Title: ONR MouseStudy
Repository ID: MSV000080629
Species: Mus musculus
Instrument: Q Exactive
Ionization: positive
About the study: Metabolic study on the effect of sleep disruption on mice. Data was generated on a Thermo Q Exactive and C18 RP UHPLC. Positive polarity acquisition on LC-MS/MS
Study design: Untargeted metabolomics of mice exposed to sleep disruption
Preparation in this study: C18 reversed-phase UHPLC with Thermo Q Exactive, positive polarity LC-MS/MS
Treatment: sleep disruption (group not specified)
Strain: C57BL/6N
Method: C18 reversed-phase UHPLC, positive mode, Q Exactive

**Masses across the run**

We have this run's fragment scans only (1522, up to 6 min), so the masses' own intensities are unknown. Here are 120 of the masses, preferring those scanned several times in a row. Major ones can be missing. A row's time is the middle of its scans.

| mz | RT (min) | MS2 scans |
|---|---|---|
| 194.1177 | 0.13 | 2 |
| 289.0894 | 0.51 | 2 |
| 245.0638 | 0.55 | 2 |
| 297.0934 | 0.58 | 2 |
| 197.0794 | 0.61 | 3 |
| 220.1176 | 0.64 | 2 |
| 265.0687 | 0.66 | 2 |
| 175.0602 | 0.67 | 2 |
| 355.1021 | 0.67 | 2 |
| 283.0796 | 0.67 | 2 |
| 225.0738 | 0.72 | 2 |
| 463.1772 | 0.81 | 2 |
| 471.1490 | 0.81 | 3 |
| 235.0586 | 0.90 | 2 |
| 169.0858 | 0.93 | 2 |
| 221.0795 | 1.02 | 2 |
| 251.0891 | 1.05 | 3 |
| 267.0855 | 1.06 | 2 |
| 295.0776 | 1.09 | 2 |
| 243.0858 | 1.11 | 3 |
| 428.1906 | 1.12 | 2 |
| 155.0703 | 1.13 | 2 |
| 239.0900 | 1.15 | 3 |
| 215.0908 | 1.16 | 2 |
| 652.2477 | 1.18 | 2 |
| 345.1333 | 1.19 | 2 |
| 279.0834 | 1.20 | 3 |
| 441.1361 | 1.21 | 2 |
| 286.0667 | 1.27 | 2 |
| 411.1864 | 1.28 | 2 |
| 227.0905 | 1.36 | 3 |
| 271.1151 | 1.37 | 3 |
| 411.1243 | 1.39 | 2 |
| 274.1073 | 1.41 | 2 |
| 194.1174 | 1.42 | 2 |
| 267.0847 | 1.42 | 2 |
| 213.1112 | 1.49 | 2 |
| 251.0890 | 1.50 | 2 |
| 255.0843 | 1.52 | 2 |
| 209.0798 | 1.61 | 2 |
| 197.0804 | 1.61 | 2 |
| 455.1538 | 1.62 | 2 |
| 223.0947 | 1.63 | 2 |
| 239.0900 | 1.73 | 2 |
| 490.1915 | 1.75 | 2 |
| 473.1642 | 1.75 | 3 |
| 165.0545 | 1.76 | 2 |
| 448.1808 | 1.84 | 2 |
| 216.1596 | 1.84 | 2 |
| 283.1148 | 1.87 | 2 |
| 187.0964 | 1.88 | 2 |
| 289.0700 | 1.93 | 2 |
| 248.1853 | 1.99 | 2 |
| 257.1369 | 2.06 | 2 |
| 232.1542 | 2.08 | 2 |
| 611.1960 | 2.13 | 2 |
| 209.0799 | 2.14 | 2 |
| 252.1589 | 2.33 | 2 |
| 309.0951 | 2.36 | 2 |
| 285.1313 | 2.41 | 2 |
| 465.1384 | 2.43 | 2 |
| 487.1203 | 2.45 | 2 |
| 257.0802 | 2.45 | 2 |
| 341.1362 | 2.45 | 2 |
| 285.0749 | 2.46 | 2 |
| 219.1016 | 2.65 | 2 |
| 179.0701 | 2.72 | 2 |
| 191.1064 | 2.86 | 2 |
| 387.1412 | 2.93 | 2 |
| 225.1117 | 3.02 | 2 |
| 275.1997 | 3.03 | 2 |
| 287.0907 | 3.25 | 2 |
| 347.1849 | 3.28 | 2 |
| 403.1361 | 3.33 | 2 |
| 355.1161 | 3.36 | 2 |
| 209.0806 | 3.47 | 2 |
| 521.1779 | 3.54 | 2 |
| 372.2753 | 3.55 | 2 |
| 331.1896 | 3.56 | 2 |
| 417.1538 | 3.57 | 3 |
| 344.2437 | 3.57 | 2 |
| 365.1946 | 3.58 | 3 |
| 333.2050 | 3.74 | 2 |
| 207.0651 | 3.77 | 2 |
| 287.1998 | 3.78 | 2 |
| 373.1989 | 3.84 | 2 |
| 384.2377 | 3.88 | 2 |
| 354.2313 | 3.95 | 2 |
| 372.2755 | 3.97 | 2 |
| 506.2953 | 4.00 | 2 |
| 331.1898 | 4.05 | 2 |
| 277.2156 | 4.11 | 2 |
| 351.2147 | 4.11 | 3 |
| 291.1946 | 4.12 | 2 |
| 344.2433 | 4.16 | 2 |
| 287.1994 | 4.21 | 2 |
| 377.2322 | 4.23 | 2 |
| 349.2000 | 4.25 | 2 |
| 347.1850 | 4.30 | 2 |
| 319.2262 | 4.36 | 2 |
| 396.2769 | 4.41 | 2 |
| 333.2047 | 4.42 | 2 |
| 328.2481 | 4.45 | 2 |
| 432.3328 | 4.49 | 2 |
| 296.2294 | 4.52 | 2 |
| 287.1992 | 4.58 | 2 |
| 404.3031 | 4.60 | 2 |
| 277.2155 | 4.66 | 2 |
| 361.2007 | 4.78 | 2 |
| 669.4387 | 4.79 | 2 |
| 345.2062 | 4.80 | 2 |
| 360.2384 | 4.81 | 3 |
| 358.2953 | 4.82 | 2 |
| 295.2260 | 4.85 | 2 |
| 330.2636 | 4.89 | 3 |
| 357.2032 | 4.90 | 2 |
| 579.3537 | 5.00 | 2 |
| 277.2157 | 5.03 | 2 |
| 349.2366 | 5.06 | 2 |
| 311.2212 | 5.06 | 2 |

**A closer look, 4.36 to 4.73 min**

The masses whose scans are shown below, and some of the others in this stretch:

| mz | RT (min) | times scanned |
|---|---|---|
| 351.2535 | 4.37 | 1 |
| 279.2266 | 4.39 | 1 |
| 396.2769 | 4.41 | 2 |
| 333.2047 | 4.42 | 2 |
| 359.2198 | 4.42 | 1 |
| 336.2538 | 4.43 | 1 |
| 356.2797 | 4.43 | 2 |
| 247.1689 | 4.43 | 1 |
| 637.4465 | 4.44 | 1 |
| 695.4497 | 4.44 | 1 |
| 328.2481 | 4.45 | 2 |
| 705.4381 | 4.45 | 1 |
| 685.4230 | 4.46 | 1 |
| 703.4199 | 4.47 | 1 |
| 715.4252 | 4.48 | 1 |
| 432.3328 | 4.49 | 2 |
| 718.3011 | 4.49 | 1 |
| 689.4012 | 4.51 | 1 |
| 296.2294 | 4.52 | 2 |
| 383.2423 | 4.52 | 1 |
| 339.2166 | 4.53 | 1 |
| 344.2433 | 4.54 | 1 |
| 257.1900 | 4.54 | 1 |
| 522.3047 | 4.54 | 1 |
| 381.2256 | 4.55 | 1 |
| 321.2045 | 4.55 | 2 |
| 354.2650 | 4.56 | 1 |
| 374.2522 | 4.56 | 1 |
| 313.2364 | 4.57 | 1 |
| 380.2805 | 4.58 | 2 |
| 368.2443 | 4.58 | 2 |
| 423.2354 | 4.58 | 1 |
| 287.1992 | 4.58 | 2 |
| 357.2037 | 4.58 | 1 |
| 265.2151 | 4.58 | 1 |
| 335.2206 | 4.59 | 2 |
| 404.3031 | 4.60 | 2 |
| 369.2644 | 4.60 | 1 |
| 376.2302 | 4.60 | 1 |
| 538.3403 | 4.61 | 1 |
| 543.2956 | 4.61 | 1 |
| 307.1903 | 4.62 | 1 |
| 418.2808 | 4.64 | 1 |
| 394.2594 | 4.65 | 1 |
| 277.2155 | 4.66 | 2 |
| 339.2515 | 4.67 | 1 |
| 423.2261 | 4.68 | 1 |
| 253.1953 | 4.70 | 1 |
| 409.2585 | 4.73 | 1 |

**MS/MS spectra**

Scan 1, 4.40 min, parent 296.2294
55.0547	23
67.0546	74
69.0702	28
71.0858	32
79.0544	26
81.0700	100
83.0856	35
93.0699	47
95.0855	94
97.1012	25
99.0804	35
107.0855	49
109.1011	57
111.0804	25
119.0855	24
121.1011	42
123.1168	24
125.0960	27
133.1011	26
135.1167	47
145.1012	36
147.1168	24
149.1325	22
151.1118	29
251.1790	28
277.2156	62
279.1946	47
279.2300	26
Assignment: Tentatively the lipid FA 18:3;O (C18H30O3, [M+H]+). The selected precursor is its M+1 isotope peak. Estimated probability 0.50.

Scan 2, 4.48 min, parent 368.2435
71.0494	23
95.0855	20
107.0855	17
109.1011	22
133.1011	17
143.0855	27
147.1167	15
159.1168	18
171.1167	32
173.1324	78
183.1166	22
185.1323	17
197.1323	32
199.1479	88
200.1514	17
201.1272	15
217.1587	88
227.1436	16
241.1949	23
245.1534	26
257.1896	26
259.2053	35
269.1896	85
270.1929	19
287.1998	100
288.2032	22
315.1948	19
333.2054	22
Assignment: Likely formula C20H30O5 ([M+NH4]+, ion C20H34NO5+). Estimated probability 0.98.
Peak formulas, by exact mass:
71.0494 C4H7O+
95.0855 C7H11+
107.0855 C8H11+
109.1011 C8H13+
133.1011 C10H13+
143.0855 C11H11+
147.1167 C11H15+
159.1168 C12H15+
171.1167 C13H15+
173.1324 C13H17+
183.1166 C14H15+
185.1323 C14H17+
197.1323 C15H17+
199.1479 C15H19+
201.1272 C14H17O+
217.1587 C15H21O+
241.1949 C18H25+
257.1896 C18H25O+
259.2053 C18H27O+
269.1896 C19H25O+
287.1998 C19H27O2+
315.1948 C20H27O3+ loss of 2 H2O + NH3
333.2054 C20H29O4+ loss of H2O + NH3

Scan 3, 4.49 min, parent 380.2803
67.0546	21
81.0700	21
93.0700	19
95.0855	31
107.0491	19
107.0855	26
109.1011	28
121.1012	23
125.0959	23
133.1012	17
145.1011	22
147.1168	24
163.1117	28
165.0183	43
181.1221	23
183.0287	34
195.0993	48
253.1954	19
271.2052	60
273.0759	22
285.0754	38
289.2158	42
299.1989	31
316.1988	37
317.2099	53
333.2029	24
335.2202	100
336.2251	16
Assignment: Likely formula C22H34O4 ([M+NH4]+, ion C22H38NO4+). This scan alone may not settle the call. Estimated probability 0.81.
Peak formulas, by exact mass:
67.0546 C5H7+
81.0700 C6H9+
93.0700 C7H9+
95.0855 C7H11+
107.0491 C7H7O+
107.0855 C8H11+
109.1011 C8H13+
121.1012 C9H13+
125.0959 C8H13O+
133.1012 C10H13+
145.1011 C11H13+
147.1168 C11H15+
163.1117 C11H15O+
165.0183 C8H5O4+
181.1221 C11H17O2+
253.1954 C19H25+
271.2052 C19H27O+
289.2158 C19H29O2+ loss of C3H9NO2
299.1989 C20H27O2+
317.2099 C20H29O3+
335.2202 C20H31O4+ loss of C2H7N

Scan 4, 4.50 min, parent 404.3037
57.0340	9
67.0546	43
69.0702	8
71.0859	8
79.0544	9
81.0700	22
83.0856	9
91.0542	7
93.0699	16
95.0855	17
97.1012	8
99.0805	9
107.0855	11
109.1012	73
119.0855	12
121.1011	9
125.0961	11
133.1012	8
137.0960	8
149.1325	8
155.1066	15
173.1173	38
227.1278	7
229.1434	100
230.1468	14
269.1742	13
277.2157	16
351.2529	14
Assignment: Small ions: 149.1325 C11H17+, 133.1012 C10H13+, 121.1011 C9H13+, 119.0855 C9H11+, 109.1012 C8H13+, 107.0855 C8H11+, 97.1012 C7H13+, 95.0855 C7H11+, 93.0699 C7H9+, 91.0542 C7H7+, 83.0856 C6H11+, 81.0700 C6H9+, 79.0544 C6H7+, 71.0859 C5H11+, 69.0702 C5H9+, 67.0546 C5H7+, 57.0340 C3H5O+.

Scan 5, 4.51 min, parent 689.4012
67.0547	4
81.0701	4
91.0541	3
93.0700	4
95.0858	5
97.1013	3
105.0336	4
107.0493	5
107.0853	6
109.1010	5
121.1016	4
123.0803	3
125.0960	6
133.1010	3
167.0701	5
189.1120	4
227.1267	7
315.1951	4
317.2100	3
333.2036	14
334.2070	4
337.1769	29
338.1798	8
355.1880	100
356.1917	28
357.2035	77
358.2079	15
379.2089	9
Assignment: Small ions: 109.1010 C8H13+, 107.0853 C8H11+, 107.0493 C7H7O+, 95.0858 C7H11+.

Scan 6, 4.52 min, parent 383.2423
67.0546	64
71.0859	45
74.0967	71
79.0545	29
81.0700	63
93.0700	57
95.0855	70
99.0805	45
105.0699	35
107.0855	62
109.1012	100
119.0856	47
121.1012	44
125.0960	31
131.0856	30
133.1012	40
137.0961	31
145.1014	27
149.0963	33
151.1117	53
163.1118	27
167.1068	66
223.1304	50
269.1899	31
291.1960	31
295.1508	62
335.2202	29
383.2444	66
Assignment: Ion formula probably C21H35O6+. Estimated probability 0.57.
Peak formulas, by exact mass:
67.0546 C5H7+
71.0859 C5H11+
79.0545 C6H7+
81.0700 C6H9+
93.0700 C7H9+
95.0855 C7H11+
99.0805 C6H11O+
105.0699 C8H9+
107.0855 C8H11+
109.1012 C8H13+
119.0856 C9H11+
121.1012 C9H13+
125.0960 C8H13O+
131.0856 C10H11+
133.1012 C10H13+
137.0961 C9H13O+
145.1014 C11H13+
149.0963 C10H13O+
151.1117 C10H15O+
163.1118 C11H15O+
167.1068 C10H15O2+
269.1899 C19H25O+
291.1960 C18H27O3+ loss of C3H8O3
335.2202 C20H31O4+ loss of CH4O2
383.2444 C21H35O6+ precursor

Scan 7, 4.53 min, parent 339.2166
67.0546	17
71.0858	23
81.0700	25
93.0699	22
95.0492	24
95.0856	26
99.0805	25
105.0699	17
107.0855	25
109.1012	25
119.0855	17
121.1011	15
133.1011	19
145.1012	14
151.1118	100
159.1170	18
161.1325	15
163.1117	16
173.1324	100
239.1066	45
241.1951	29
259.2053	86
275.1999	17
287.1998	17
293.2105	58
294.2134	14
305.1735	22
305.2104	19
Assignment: Composition C19H31O5+; not identified further. Estimated probability 1.00.
Peak formulas, by exact mass:
67.0546 C5H7+
71.0858 C5H11+
81.0700 C6H9+
93.0699 C7H9+
95.0492 C6H7O+
95.0856 C7H11+
99.0805 C6H11O+
105.0699 C8H9+
107.0855 C8H11+
109.1012 C8H13+
119.0855 C9H11+
121.1011 C9H13+
133.1011 C10H13+
145.1012 C11H13+
151.1118 C10H15O+
159.1170 C12H15+
161.1325 C12H17+
163.1117 C11H15O+
173.1324 C13H17+
241.1951 C18H25+
259.2053 C18H27O+ loss of CH4O4
275.1999 C18H27O2+ loss of CH2O2 + H2O
293.2105 C18H29O3+ loss of CH2O2
305.1735 C18H25O4+

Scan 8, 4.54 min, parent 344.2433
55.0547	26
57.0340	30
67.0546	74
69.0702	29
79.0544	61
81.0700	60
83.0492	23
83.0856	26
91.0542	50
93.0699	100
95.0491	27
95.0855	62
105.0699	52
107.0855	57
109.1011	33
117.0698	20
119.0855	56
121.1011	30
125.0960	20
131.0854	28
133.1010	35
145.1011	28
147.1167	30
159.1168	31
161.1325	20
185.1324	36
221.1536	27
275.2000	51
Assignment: Likely formula C18H30O5 ([M+NH4]+, ion C18H34NO5+). Estimated probability 0.96.
Peak formulas, by exact mass:
55.0547 C4H7+
57.0340 C3H5O+
67.0546 C5H7+
69.0702 C5H9+
79.0544 C6H7+
81.0700 C6H9+
83.0492 C5H7O+
83.0856 C6H11+
91.0542 C7H7+
93.0699 C7H9+
95.0491 C6H7O+
95.0855 C7H11+
105.0699 C8H9+
107.0855 C8H11+
109.1011 C8H13+
117.0698 C9H9+
119.0855 C9H11+
121.1011 C9H13+
125.0960 C8H13O+
131.0854 C10H11+
133.1010 C10H13+
145.1011 C11H13+
147.1167 C11H15+
159.1168 C12H15+
161.1325 C12H17+
185.1324 C14H17+

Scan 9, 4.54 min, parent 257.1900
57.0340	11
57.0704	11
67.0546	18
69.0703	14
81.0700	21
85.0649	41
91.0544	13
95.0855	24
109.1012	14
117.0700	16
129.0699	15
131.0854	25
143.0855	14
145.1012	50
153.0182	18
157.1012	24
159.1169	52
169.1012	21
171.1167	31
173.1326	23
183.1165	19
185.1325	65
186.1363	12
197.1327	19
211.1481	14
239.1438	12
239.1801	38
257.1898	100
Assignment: Composition C18H25O+; not identified further. Estimated probability 1.00.
Peak formulas, by exact mass:
57.0340 C3H5O+
57.0704 C4H9+
67.0546 C5H7+
69.0703 C5H9+
81.0700 C6H9+
85.0649 C5H9O+
91.0544 C7H7+
95.0855 C7H11+
109.1012 C8H13+
117.0700 C9H9+
129.0699 C10H9+
131.0854 C10H11+
143.0855 C11H11+
145.1012 C11H13+
157.1012 C12H13+
159.1169 C12H15+ loss of C6H10O
169.1012 C13H13+ loss of C5H12O
171.1167 C13H15+ loss of C5H10O
173.1326 C13H17+ loss of C5H8O
183.1165 C14H15+ loss of C4H10O
185.1325 C14H17+ loss of C4H8O
197.1327 C15H17+ loss of C3H8O
211.1481 C16H19+ loss of C2H6O
239.1801 C18H23+ loss of H2O
257.1898 C18H25O+ precursor

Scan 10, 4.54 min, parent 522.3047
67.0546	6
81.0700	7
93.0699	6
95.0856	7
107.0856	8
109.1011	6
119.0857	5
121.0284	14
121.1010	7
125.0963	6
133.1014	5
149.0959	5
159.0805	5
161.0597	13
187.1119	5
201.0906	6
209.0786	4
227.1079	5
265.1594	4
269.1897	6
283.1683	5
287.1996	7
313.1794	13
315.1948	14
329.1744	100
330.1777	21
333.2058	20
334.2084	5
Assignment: Small ions: 125.0963 C8H13O+, 121.1010 C9H13+, 109.1011 C8H13+, 107.0856 C8H11+, 95.0856 C7H11+, 93.0699 C7H9+, 81.0700 C6H9+, 67.0546 C5H7+.

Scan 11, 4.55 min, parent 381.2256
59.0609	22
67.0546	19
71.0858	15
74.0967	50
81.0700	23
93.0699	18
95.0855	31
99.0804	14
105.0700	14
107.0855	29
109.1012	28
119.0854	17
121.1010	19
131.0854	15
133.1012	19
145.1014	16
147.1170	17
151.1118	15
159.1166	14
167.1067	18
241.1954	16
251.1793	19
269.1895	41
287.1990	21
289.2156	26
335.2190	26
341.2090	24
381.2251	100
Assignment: Ion formula probably C21H33O6+. Estimated probability 0.83.
Peak formulas, by exact mass:
67.0546 C5H7+
71.0858 C5H11+
81.0700 C6H9+
93.0699 C7H9+
95.0855 C7H11+
99.0804 C6H11O+
105.0700 C8H9+
107.0855 C8H11+
109.1012 C8H13+
119.0854 C9H11+
121.1010 C9H13+
131.0854 C10H11+
133.1012 C10H13+
145.1014 C11H13+
147.1170 C11H15+
151.1118 C10H15O+
159.1166 C12H15+
167.1067 C10H15O2+
241.1954 C18H25+
251.1793 C19H23+
269.1895 C19H25O+
287.1990 C19H27O2+ loss of C2H6O4
289.2156 C19H29O2+ loss of C2H4O4
381.2251 C21H33O6+ precursor

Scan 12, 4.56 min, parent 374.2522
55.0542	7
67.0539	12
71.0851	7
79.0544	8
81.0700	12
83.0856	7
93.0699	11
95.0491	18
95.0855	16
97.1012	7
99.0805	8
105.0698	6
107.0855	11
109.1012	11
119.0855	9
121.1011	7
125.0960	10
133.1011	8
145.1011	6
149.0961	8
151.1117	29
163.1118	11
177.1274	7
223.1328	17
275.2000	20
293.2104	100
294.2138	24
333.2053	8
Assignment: Likely formula C19H32O6 ([M+NH4]+, ion C19H36NO6+). Estimated probability 0.97.
Peak formulas, by exact mass:
55.0542 C4H7+
67.0539 C5H7+
71.0851 C5H11+
79.0544 C6H7+
81.0700 C6H9+
83.0856 C6H11+
93.0699 C7H9+
95.0491 C6H7O+
95.0855 C7H11+
97.1012 C7H13+
99.0805 C6H11O+
105.0698 C8H9+
107.0855 C8H11+
109.1012 C8H13+
119.0855 C9H11+
121.1011 C9H13+
125.0960 C8H13O+
133.1011 C10H13+
145.1011 C11H13+
149.0961 C10H13O+
151.1117 C10H15O+
163.1118 C11H15O+
177.1274 C12H17O+
275.2000 C18H27O2+
293.2104 C18H29O3+

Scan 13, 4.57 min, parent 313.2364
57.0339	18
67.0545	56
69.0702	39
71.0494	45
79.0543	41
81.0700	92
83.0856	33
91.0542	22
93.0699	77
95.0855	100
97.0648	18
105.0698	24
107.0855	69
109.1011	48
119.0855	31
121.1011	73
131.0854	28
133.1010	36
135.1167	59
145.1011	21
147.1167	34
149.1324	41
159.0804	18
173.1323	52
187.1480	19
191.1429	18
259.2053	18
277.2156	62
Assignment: Composition C18H33O4+; not identified further. Estimated probability 1.00.
Peak formulas, by exact mass:
57.0339 C3H5O+
67.0545 C5H7+
69.0702 C5H9+
71.0494 C4H7O+
79.0543 C6H7+
81.0700 C6H9+
83.0856 C6H11+
91.0542 C7H7+
93.0699 C7H9+
95.0855 C7H11+
97.0648 C6H9O+
105.0698 C8H9+
107.0855 C8H11+
109.1011 C8H13+
119.0855 C9H11+
121.1011 C9H13+
131.0854 C10H11+
133.1010 C10H13+
135.1167 C10H15+
145.1011 C11H13+
147.1167 C11H15+
149.1324 C11H17+
159.0804 C11H11O+
259.2053 C18H27O+ loss of 3 H2O
277.2156 C18H29O2+ loss of 2 H2O

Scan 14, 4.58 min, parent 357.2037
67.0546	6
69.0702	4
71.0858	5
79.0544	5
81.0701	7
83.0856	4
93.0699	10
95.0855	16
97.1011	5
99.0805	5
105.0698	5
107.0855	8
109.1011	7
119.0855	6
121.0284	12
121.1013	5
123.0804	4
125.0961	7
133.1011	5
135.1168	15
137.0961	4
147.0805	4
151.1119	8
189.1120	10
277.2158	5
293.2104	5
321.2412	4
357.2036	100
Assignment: Likely formula C20H30O4 ([M+Na]+, ion C20H30NaO4+). This scan alone may not settle the call. Estimated probability 0.92.
Peak formulas, by exact mass:
67.0546 C5H7+
69.0702 C5H9+
71.0858 C5H11+
79.0544 C6H7+
81.0701 C6H9+
83.0856 C6H11+
93.0699 C7H9+
95.0855 C7H11+
97.1011 C7H13+
99.0805 C6H11O+
105.0698 C8H9+
107.0855 C8H11+
109.1011 C8H13+
119.0855 C9H11+
121.0284 C7H5O2+
121.1013 C9H13+
123.0804 C8H11O+
125.0961 C8H13O+
133.1011 C10H13+
135.1168 C10H15+
137.0961 C9H13O+
147.0805 C10H11O+
151.1119 C10H15O+
189.1120 C9H17O4+
277.2158 C18H29O2+ loss of C2HNaO2
357.2036 C20H30NaO4+ precursor

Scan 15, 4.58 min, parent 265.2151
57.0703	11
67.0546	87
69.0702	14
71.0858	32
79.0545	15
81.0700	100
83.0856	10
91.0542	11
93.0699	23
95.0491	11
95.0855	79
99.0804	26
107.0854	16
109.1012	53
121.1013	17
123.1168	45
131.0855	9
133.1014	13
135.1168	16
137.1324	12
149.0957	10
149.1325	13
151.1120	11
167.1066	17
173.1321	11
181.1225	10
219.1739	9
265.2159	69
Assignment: Composition C17H29O2+; not identified further. Estimated probability 1.00.
Peak formulas, by exact mass:
57.0703 C4H9+
67.0546 C5H7+
69.0702 C5H9+
71.0858 C5H11+
79.0545 C6H7+
81.0700 C6H9+
83.0856 C6H11+
91.0542 C7H7+
93.0699 C7H9+
95.0491 C6H7O+
95.0855 C7H11+
99.0804 C6H11O+
107.0854 C8H11+
109.1012 C8H13+
121.1013 C9H13+
123.1168 C9H15+
131.0855 C10H11+
133.1014 C10H13+
135.1168 C10H15+
137.1324 C10H17+
149.0957 C10H13O+
149.1325 C11H17+
151.1120 C10H15O+
167.1066 C10H15O2+ loss of C7H14
181.1225 C11H17O2+ loss of C6H12
219.1739 C15H23O+ loss of C2H6O
265.2159 C17H29O2+ precursor

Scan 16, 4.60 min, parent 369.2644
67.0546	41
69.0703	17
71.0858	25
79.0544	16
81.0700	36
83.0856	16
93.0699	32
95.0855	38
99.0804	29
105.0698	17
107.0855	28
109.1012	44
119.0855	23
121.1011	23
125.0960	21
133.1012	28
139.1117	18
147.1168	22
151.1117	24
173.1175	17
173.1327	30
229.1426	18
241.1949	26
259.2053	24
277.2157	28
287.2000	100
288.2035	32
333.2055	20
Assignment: Ion formula probably C21H37O5+. Estimated probability 0.86.
Peak formulas, by exact mass:
67.0546 C5H7+
69.0703 C5H9+
71.0858 C5H11+
79.0544 C6H7+
81.0700 C6H9+
83.0856 C6H11+
93.0699 C7H9+
95.0855 C7H11+
99.0804 C6H11O+
105.0698 C8H9+
107.0855 C8H11+
109.1012 C8H13+
119.0855 C9H11+
121.1011 C9H13+
125.0960 C8H13O+
133.1012 C10H13+
139.1117 C9H15O+
147.1168 C11H15+
151.1117 C10H15O+
173.1175 C9H17O3+
173.1327 C13H17+
229.1426 C12H21O4+
241.1949 C18H25+
259.2053 C18H27O+
277.2157 C18H29O2+ loss of C3H8O3
287.2000 C19H27O2+

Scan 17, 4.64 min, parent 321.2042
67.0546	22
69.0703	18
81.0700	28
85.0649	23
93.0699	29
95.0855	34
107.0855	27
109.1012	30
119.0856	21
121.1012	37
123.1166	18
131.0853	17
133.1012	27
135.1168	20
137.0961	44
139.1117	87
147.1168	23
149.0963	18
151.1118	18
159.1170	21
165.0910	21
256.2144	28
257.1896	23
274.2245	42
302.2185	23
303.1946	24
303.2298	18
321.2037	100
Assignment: Ion formula probably C19H29O4+. Estimated probability 0.70.
Peak formulas, by exact mass:
67.0546 C5H7+
69.0703 C5H9+
81.0700 C6H9+
85.0649 C5H9O+
93.0699 C7H9+
95.0855 C7H11+
107.0855 C8H11+
109.1012 C8H13+
119.0856 C9H11+
121.1012 C9H13+
123.1166 C9H15+
131.0853 C10H11+
133.1012 C10H13+
135.1168 C10H15+
137.0961 C9H13O+
139.1117 C9H15O+
147.1168 C11H15+
149.0963 C10H13O+
151.1118 C10H15O+
159.1170 C12H15+
165.0910 C10H13O2+
257.1896 C18H25O+ loss of CH2O2 + H2O
303.1946 C19H27O3+ loss of H2O
321.2037 C19H29O4+ precursor

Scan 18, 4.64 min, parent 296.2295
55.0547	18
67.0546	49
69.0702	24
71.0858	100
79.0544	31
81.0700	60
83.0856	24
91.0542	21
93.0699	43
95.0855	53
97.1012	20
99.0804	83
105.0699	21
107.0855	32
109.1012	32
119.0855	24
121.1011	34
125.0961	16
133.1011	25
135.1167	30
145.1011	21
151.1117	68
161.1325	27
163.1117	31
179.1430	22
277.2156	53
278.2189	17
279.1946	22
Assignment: Ion formula probably C18H31O3+. The selected precursor is its M+1 isotope peak. Estimated probability 0.88.

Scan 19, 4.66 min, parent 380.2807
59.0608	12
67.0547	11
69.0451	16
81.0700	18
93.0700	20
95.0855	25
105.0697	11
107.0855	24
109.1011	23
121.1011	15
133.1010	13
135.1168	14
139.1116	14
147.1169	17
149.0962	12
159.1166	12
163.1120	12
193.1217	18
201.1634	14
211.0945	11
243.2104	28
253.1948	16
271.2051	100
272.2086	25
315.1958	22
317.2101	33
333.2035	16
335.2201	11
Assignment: Ion formula probably C22H38NO4+. This scan alone may not settle the call. Estimated probability 0.76.
Peak formulas, by exact mass:
67.0547 C5H7+
81.0700 C6H9+
93.0700 C7H9+
95.0855 C7H11+
105.0697 C8H9+
107.0855 C8H11+
109.1011 C8H13+
121.1011 C9H13+
133.1010 C10H13+
135.1168 C10H15+
139.1116 C9H15O+
147.1169 C11H15+
149.0962 C10H13O+
159.1166 C12H15+
163.1120 C11H15O+
193.1217 C12H17O2+
201.1634 C15H21+
243.2104 C18H27+
253.1948 C19H25+
271.2051 C19H27O+
317.2101 C20H29O3+
335.2201 C20H31O4+ loss of C2H7N

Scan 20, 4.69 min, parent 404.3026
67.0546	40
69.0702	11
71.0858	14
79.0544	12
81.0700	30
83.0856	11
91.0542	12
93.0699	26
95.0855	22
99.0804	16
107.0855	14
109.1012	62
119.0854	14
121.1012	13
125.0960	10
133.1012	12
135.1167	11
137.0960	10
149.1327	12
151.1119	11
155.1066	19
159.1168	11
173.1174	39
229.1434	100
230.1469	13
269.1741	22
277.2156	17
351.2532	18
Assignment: Likely formula C21H38O6 ([M+NH4]+, ion C21H42NO6+). Estimated probability 0.98.
Peak formulas, by exact mass:
67.0546 C5H7+
69.0702 C5H9+
71.0858 C5H11+
79.0544 C6H7+
81.0700 C6H9+
83.0856 C6H11+
91.0542 C7H7+
93.0699 C7H9+
95.0855 C7H11+
99.0804 C6H11O+
107.0855 C8H11+
109.1012 C8H13+
119.0854 C9H11+
121.1012 C9H13+
125.0960 C8H13O+
133.1012 C10H13+
135.1167 C10H15+
137.0960 C9H13O+
149.1327 C11H17+
151.1119 C10H15O+
155.1066 C9H15O2+
159.1168 C12H15+
173.1174 C9H17O3+
229.1434 C12H21O4+
277.2156 C18H29O2+
351.2532 C21H35O4+ loss of 2 H2O + NH3

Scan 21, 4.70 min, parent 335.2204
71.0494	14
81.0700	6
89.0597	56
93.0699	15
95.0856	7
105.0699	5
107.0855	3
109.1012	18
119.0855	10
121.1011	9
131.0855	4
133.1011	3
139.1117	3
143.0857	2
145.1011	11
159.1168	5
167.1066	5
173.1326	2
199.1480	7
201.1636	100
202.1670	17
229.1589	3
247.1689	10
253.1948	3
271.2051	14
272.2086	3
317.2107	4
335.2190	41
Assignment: Appears at about the same time as scan 14, and the two masses fit one molecule, C20H30O4, as [M+Na]+ there and [M+H]+ here. The ion is then C20H31O4+.
Peak formulas, by exact mass:
71.0494 C4H7O+
81.0700 C6H9+
93.0699 C7H9+
95.0856 C7H11+
105.0699 C8H9+
109.1012 C8H13+
119.0855 C9H11+
121.1011 C9H13+
145.1011 C11H13+
159.1168 C12H15+
167.1066 C10H15O2+
199.1480 C15H19+
201.1636 C15H21+
247.1689 C16H23O2+ loss of C4H8O2
271.2051 C19H27O+ loss of CH2O2 + H2O
317.2107 C20H29O3+ loss of H2O
335.2190 C20H31O4+ precursor

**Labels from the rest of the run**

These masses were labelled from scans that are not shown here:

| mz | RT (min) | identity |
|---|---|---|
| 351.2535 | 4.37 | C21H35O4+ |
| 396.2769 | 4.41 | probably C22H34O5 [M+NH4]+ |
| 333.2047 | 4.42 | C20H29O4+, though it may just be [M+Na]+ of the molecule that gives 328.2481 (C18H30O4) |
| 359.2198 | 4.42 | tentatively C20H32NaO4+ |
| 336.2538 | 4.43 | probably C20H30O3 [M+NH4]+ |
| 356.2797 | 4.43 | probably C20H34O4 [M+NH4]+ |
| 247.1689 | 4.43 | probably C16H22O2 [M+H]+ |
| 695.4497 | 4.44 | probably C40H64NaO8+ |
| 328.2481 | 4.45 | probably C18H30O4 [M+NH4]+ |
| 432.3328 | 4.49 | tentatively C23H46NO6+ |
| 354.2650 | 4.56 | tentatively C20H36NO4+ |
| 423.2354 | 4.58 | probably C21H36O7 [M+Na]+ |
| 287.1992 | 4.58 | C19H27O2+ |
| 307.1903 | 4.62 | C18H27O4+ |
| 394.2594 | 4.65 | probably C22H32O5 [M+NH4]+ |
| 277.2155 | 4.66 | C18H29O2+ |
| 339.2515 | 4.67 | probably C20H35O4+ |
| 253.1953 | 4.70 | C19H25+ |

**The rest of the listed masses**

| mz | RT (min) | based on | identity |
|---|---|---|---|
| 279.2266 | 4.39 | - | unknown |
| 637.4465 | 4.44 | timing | probably [2M+H]+ of the molecule that gives 336.2538 (C20H30O3) |
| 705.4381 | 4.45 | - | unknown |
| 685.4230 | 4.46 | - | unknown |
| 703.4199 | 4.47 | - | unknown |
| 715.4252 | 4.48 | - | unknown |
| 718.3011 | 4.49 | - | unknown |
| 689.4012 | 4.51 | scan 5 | unknown |
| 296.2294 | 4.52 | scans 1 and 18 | perhaps an isotope peak of C18H31O3+ |
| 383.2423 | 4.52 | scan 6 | tentatively C21H35O6+ |
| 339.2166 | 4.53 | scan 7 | C19H31O5+ |
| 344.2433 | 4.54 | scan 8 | probably C18H30O5 [M+NH4]+ |
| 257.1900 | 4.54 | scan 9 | C18H25O+ |
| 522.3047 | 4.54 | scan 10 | unknown |
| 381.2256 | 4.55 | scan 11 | tentatively C21H33O6+ |
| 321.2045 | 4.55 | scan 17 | tentatively C19H29O4+ |
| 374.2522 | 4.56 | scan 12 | probably C19H32O6 [M+NH4]+ |
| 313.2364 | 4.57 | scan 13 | C18H33O4+ |
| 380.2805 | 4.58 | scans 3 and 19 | probably C22H34O4 [M+NH4]+ |
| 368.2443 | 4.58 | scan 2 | probably C20H30O5 [M+NH4]+ |
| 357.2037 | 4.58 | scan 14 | probably C20H30O4 [M+Na]+ |
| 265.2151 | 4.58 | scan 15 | C17H29O2+ |
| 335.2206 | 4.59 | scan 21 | C20H31O4+ |
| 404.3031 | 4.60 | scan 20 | probably C21H38O6 [M+NH4]+ |
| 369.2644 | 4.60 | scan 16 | tentatively C21H37O5+ |
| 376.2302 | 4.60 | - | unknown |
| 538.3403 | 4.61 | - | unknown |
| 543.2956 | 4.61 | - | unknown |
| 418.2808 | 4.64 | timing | probably [M+NH4]+ of the molecule that gives 423.2354 (C21H36O7) |
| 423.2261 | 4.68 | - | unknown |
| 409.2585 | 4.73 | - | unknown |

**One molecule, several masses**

- At 4.43 min, 2 masses probably come from one molecule, C20H30O3: 336.2538 [M+NH4]+ and 637.4465 [2M+H]+.
- At 4.58 min, 2 masses probably come from one molecule, C21H36O7: 423.2354 [M+Na]+ and 418.2808 [M+NH4]+.